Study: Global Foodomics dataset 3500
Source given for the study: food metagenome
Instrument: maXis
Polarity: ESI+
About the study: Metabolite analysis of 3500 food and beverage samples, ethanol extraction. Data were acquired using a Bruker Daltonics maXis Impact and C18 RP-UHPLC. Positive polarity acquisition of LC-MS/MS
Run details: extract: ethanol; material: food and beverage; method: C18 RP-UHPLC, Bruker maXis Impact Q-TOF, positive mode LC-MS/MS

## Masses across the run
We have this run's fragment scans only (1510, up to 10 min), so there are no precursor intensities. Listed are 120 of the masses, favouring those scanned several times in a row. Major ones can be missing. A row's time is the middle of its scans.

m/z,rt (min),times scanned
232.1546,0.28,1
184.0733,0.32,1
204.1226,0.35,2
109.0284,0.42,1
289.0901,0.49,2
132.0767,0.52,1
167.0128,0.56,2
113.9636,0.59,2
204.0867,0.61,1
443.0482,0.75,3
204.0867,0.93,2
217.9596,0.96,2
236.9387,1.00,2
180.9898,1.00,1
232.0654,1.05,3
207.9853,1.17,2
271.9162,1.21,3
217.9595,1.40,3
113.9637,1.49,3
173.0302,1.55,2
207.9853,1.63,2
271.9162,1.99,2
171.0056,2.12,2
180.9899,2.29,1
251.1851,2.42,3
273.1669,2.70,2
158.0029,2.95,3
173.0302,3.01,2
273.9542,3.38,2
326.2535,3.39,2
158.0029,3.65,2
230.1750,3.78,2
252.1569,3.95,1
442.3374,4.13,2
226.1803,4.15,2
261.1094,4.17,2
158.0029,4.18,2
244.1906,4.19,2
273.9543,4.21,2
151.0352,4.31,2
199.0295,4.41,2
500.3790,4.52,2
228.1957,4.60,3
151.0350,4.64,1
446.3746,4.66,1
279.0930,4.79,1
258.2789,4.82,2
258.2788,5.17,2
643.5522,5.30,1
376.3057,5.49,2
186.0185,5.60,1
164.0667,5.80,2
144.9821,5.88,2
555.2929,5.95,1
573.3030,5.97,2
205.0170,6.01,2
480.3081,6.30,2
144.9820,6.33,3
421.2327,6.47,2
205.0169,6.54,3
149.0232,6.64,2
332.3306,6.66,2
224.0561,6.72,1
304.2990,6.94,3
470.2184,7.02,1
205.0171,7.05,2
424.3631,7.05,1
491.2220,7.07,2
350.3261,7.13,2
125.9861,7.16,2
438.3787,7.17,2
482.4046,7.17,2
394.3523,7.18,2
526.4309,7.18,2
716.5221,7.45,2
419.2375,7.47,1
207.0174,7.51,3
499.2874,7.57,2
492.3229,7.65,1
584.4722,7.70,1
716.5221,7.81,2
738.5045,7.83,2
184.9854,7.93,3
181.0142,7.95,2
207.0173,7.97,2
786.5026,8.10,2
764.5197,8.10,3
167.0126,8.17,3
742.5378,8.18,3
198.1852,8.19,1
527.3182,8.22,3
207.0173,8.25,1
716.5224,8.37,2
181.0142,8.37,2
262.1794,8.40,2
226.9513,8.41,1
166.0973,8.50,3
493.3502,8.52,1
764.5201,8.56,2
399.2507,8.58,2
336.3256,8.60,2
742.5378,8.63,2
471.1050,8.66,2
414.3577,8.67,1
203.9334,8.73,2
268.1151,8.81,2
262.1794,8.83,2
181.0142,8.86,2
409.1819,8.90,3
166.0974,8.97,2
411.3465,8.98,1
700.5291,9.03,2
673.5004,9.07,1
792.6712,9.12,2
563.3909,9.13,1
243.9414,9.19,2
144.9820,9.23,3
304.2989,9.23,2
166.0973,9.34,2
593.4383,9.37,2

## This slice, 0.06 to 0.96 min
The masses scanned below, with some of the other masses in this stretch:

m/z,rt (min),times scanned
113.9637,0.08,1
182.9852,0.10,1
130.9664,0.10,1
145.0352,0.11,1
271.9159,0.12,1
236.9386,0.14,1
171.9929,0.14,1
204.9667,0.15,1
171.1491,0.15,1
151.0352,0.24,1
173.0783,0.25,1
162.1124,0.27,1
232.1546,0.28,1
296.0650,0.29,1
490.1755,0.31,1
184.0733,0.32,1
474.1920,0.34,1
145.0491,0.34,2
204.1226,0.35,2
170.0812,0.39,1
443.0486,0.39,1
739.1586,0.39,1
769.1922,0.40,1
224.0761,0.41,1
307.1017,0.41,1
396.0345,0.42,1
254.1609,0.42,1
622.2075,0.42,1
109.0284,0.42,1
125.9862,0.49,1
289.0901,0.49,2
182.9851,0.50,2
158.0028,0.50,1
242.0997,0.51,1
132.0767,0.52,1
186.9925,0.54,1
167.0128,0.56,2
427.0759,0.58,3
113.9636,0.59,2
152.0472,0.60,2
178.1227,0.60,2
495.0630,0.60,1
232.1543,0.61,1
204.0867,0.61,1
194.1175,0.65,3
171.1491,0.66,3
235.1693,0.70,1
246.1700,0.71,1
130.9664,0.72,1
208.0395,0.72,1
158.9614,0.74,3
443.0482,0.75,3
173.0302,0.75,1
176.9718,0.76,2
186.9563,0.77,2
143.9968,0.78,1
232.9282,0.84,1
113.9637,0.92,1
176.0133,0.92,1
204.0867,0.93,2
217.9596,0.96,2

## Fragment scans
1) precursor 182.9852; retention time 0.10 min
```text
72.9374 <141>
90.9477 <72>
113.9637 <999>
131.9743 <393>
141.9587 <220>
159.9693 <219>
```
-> Likely inorganic or metal-containing ion.

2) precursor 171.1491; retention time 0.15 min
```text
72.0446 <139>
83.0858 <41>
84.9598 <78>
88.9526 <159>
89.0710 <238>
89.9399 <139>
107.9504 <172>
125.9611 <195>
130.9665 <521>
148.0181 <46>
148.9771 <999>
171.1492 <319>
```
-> Tentative composition C9H19N2O+. Some main peaks are unassigned, so the spectrum may be mixed.

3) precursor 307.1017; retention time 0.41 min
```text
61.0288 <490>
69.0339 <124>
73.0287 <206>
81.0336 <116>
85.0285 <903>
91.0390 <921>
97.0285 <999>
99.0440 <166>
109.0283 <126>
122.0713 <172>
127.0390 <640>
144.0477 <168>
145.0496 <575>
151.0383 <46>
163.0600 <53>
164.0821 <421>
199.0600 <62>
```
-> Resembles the [M+H-H2O]+ spectrum of Melibiose (OCC1OC(OCC2OC(O)C(O)C(O)C2O)C(O)C(O)C1O, m/z 325.1129); the precursor differs by -H2O. That gives C12H19O9+. Treat the relationship as a lead only.
Assigned peaks: m/z 61.0288 C2H5O2+; m/z 69.0339 C4H5O+; m/z 73.0287 C3H5O2+; m/z 81.0336 C5H5O+; m/z 85.0285 C4H5O2+; m/z 91.0390 C3H7O3+; m/z 97.0285 C5H5O2+; m/z 99.0440 C5H7O2+; m/z 109.0283 C6H5O2+; m/z 127.0390 C6H7O3+; m/z 145.0496 C6H9O4+; m/z 163.0600 C6H11O5+

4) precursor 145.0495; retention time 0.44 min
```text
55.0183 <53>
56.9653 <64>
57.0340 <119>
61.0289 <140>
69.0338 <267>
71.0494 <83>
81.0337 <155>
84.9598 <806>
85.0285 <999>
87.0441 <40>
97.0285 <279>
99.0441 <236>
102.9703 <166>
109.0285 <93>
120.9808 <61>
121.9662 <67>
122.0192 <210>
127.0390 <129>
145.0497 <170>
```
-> The ion is C6H9O4+. Possibly formed in the source.
Assigned peaks: m/z 55.0183 C3H3O+ loss of C3H6O3; m/z 57.0340 C3H5O+ loss of C3H4O3; m/z 61.0289 C2H5O2+ loss of C4H4O2; m/z 69.0338 C4H5O+ loss of C2H4O3; m/z 71.0494 C4H7O+ loss of C2H2O3; m/z 81.0337 C5H5O+ loss of CH2O2 + H2O; m/z 85.0285 C4H5O2+ loss of C2H4O2; m/z 87.0441 C4H7O2+ loss of C2H2O2; m/z 97.0285 C5H5O2+ loss of CH4O2; m/z 99.0441 C5H7O2+ loss of CH2O2; m/z 109.0285 C6H5O2+ loss of 2 H2O; m/z 127.0390 C6H7O3+ loss of H2O; m/z 145.0497 C6H9O4+ (precursor)

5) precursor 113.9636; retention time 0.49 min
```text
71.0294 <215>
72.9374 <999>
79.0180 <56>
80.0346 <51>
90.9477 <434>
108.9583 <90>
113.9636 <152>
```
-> Probably not a sample metabolite as such: iron adduct ion, FeC2H4NO+.

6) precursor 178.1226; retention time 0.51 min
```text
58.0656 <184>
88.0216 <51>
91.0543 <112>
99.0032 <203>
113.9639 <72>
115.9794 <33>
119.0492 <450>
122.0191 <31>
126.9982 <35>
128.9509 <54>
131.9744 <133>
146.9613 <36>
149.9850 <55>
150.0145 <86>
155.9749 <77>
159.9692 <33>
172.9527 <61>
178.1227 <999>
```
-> The ion is C11H16NO+.

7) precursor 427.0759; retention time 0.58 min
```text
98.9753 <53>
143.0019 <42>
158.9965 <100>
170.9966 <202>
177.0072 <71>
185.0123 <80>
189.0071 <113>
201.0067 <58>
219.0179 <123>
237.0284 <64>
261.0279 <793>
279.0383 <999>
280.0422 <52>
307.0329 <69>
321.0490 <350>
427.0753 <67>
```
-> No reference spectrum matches. Tentative formulas, best first: C16H21NaO10P+, score 0.25; C11H25O13P2+, score 0.17.

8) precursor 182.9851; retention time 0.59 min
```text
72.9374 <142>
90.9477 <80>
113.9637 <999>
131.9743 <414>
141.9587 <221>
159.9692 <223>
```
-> Likely inorganic or metal-containing ion.

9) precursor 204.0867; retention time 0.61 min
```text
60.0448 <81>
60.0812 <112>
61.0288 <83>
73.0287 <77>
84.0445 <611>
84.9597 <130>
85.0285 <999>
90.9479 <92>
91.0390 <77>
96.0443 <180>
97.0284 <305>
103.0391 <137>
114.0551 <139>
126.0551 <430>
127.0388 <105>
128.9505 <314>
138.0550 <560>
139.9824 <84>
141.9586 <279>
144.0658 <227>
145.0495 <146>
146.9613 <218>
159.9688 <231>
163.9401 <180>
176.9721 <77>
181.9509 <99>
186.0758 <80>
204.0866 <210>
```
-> The ion is C8H14NO5+.
Chance of each structure: N-Acetyl-glucopyranosylamine, CC(=O)NC1OC(CO)C(O)C(O)C1O as [M+H-H2O]+ (8%); CC1=NC2C(O1)OC(CO)C(O)C2O as [M+H]+ (5%); N-acetylglucosamine, CC(=O)NC1C(O)OC(CO)C(O)C1O as [M+H-H2O]+ (5%); CC(=O)NC1C2OCC(O2)C(O)C1O as [M+H]+ (4%); other (78%)
Assigned peaks: m/z 60.0448 C2H6NO+; m/z 60.0812 C3H10N+; m/z 61.0288 C2H5O2+; m/z 73.0287 C3H5O2+; m/z 84.0445 C4H6NO+; m/z 85.0285 C4H5O2+; m/z 91.0390 C3H7O3+; m/z 96.0443 C5H6NO+; m/z 97.0284 C5H5O2+; m/z 103.0391 C4H7O3+; m/z 114.0551 C5H8NO2+ loss of C3H6O3; m/z 126.0551 C6H8NO2+ loss of C2H6O3; m/z 127.0388 C6H7O3+ loss of C2H7NO2; m/z 138.0550 C7H8NO2+; m/z 144.0658 C6H10NO3+ loss of C2H4O2; m/z 145.0495 C6H9O4+ loss of C2H5NO; m/z 186.0758 C8H12NO4+ loss of H2O; m/z 204.0866 C8H14NO5+ (precursor)

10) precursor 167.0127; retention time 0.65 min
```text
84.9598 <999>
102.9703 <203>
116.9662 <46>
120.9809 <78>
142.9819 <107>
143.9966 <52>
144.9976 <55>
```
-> Likely inorganic or metal-containing ion.

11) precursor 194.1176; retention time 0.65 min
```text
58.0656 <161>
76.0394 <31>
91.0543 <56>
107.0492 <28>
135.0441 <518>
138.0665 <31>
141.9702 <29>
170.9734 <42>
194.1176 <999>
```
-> [M]+ of C11H16NO2; best candidate, uncertain: (4-carboxyphenyl)methyl-trimethylazanium, C[N+](C)(C)Cc1ccc(C(=O)O)cc1.
Chance of each structure for C11H16NO2 [M]+: (4-carboxyphenyl)methyl-trimethylazanium, C[N+](C)(C)Cc1ccc(C(=O)O)cc1 (55%); (3-carboxyphenyl)methyl-trimethylazanium, C[N+](C)(C)Cc1cccc(C(=O)O)c1 (6%); other (39%)
Assigned peaks: m/z 58.0656 C3H8N+; m/z 76.0394 C2H6NO2+; m/z 91.0543 C7H7+; m/z 107.0492 C7H7O+ loss of C4H9NO; m/z 135.0441 C8H7O2+ loss of C3H9N; m/z 194.1176 C11H16NO2+ (precursor)

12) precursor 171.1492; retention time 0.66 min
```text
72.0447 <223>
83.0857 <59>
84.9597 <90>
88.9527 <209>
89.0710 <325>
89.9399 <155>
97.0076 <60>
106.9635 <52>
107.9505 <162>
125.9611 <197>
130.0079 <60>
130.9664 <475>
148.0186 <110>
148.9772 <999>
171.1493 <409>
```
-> Tentative composition C9H19N2O+. Some main peaks are unassigned, so the spectrum may be mixed.

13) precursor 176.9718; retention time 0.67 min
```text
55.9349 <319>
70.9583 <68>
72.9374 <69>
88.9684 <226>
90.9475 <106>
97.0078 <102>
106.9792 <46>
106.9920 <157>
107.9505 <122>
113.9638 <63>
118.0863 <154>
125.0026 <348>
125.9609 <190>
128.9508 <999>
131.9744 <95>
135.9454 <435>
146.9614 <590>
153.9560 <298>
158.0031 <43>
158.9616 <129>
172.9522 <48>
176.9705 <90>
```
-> Likely inorganic or metal-containing ion.

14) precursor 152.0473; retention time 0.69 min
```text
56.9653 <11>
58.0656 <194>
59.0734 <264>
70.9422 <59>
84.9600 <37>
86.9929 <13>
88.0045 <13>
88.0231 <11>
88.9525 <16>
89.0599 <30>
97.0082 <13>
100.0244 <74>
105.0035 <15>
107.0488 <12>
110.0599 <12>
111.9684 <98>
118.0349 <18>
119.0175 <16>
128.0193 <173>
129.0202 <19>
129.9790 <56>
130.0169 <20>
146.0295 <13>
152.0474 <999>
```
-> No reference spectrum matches. No confident formula. Fragments with one fitting formula: 89.0599 C4H9O2+, 58.0656 C3H8N+.

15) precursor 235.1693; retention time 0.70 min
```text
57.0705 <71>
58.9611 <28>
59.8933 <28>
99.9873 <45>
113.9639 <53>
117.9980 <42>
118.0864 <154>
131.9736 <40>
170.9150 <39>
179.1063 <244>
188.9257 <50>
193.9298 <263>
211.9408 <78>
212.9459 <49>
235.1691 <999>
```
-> Tentative composition C15H23O2+.

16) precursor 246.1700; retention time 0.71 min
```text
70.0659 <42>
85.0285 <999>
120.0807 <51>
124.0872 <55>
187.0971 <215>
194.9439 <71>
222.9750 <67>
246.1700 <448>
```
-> Tentative composition C12H24NO4+.
Assigned peaks: m/z 70.0659 C4H8N+; m/z 85.0285 C4H5O2+; m/z 120.0807 C8H10N+; m/z 187.0971 C9H15O4+ loss of C3H9N; m/z 246.1700 C12H24NO4+ (precursor)

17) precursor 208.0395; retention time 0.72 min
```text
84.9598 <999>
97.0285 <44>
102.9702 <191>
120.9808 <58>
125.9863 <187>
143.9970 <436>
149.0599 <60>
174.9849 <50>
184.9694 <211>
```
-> Probably not a sample metabolite as such: calcium adduct ion, CaC7H10N3O2+.

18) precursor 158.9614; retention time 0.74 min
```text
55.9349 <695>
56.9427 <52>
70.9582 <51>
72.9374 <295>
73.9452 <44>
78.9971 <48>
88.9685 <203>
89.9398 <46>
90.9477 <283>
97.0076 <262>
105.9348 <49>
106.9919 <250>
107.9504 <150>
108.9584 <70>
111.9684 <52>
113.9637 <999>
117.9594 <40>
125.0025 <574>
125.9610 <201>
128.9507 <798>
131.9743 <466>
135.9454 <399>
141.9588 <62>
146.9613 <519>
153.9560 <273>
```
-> Likely salt cluster ion.

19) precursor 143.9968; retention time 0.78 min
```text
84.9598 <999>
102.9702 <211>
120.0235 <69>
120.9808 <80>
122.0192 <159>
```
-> Likely inorganic or metal-containing ion.

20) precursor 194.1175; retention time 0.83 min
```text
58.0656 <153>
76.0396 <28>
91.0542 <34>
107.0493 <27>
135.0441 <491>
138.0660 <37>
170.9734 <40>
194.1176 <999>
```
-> [M]+ of C11H16NO2; best candidate, uncertain: (4-carboxyphenyl)methyl-trimethylazanium, C[N+](C)(C)Cc1ccc(C(=O)O)cc1.
Chance of each structure for C11H16NO2 [M]+: (4-carboxyphenyl)methyl-trimethylazanium, C[N+](C)(C)Cc1ccc(C(=O)O)cc1 (56%); (3-carboxyphenyl)methyl-trimethylazanium, C[N+](C)(C)Cc1cccc(C(=O)O)c1 (6%); other (38%)
Assigned peaks: m/z 58.0656 C3H8N+; m/z 76.0396 C2H6NO2+; m/z 91.0542 C7H7+; m/z 107.0493 C7H7O+ loss of C4H9NO; m/z 135.0441 C8H7O2+ loss of C3H9N; m/z 194.1176 C11H16NO2+ (precursor)

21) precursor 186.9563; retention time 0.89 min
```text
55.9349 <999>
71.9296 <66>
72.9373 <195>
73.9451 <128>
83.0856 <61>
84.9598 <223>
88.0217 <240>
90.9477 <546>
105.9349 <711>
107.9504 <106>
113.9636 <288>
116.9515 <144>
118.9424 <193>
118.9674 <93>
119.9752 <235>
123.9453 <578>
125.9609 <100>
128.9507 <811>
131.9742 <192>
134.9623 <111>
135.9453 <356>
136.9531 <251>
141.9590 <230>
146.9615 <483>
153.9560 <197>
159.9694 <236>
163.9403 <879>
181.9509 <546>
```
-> Likely inorganic or metal-containing ion.

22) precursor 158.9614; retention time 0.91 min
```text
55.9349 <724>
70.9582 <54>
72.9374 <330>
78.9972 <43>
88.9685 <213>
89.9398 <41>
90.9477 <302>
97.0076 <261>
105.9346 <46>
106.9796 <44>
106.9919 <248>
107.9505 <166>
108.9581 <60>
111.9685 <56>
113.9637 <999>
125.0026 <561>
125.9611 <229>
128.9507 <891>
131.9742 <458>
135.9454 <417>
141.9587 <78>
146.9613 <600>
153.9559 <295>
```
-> Likely salt cluster ion.

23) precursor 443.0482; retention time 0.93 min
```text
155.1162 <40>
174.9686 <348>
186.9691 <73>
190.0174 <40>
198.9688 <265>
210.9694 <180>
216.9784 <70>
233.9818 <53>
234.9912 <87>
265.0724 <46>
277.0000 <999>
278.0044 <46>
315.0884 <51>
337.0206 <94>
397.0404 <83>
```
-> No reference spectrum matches. Tentative formulas, best first: C19H15N4O5S2+, score 0.08.

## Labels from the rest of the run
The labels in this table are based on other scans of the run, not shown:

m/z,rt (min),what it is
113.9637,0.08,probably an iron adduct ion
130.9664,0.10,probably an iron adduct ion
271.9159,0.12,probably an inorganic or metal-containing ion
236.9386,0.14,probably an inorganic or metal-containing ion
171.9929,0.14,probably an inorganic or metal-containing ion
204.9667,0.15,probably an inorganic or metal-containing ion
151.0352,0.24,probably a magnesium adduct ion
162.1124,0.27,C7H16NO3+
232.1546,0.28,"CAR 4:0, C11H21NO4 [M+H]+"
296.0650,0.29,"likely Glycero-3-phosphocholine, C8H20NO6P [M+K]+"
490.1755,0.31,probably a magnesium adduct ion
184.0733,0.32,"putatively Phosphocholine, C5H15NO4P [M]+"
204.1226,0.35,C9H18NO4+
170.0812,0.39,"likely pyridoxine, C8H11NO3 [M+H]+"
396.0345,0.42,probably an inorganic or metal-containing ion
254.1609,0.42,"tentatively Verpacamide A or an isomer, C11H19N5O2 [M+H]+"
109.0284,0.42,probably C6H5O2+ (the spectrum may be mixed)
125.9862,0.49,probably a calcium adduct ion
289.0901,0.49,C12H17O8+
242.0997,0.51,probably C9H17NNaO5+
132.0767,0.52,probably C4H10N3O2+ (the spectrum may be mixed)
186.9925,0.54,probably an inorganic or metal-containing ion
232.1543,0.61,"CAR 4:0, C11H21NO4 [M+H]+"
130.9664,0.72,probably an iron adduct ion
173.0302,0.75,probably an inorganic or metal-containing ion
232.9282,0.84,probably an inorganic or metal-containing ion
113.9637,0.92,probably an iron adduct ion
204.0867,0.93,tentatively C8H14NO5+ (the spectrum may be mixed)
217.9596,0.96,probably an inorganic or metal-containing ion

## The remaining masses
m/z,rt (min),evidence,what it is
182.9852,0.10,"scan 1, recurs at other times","probably an inorganic or metal-containing ion (perhaps background, or a peak's tail)"
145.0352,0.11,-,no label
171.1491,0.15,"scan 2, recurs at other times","tentatively C9H19N2O+ (the spectrum may be mixed) (perhaps background, or a peak's tail)"
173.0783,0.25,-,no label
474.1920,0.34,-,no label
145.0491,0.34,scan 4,C6H9O4+
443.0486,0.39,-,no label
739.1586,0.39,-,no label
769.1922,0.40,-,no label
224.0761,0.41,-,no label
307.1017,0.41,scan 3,C12H19O9+
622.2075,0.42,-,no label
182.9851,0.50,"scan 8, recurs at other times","probably an inorganic or metal-containing ion (perhaps background, or a peak's tail)"
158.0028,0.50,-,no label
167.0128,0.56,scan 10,probably an inorganic or metal-containing ion
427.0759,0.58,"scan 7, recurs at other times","no label (perhaps background, or a peak's tail)"
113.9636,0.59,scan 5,probably an iron adduct ion
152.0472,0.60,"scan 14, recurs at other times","no label (perhaps background, or a peak's tail)"
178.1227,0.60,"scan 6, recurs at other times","probably C11H16NO+ (perhaps background, or a peak's tail)"
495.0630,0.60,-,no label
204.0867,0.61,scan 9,C8H14NO5+
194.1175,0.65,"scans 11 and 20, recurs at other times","tentatively (4-carboxyphenyl)methyl-trimethylazanium, C11H16NO2 [M]+, usually a lab contaminant (perhaps background, or a peak's tail)"
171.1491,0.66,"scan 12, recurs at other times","tentatively C9H19N2O+ (the spectrum may be mixed) (perhaps background, or a peak's tail)"
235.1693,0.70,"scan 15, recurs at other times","tentatively C15H23O2+ (perhaps background, or a peak's tail)"
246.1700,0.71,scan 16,tentatively C12H24NO4+
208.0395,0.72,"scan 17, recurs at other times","probably a calcium adduct ion (perhaps background, or a peak's tail)"
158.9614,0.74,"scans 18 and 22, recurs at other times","probably a salt cluster ion (perhaps background, or a peak's tail)"
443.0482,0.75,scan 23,no label
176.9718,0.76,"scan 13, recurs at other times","probably an inorganic or metal-containing ion (perhaps background, or a peak's tail)"
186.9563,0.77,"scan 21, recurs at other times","probably an inorganic or metal-containing ion (perhaps background, or a peak's tail)"
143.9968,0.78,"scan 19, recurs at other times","probably an inorganic or metal-containing ion (perhaps background, or a peak's tail)"
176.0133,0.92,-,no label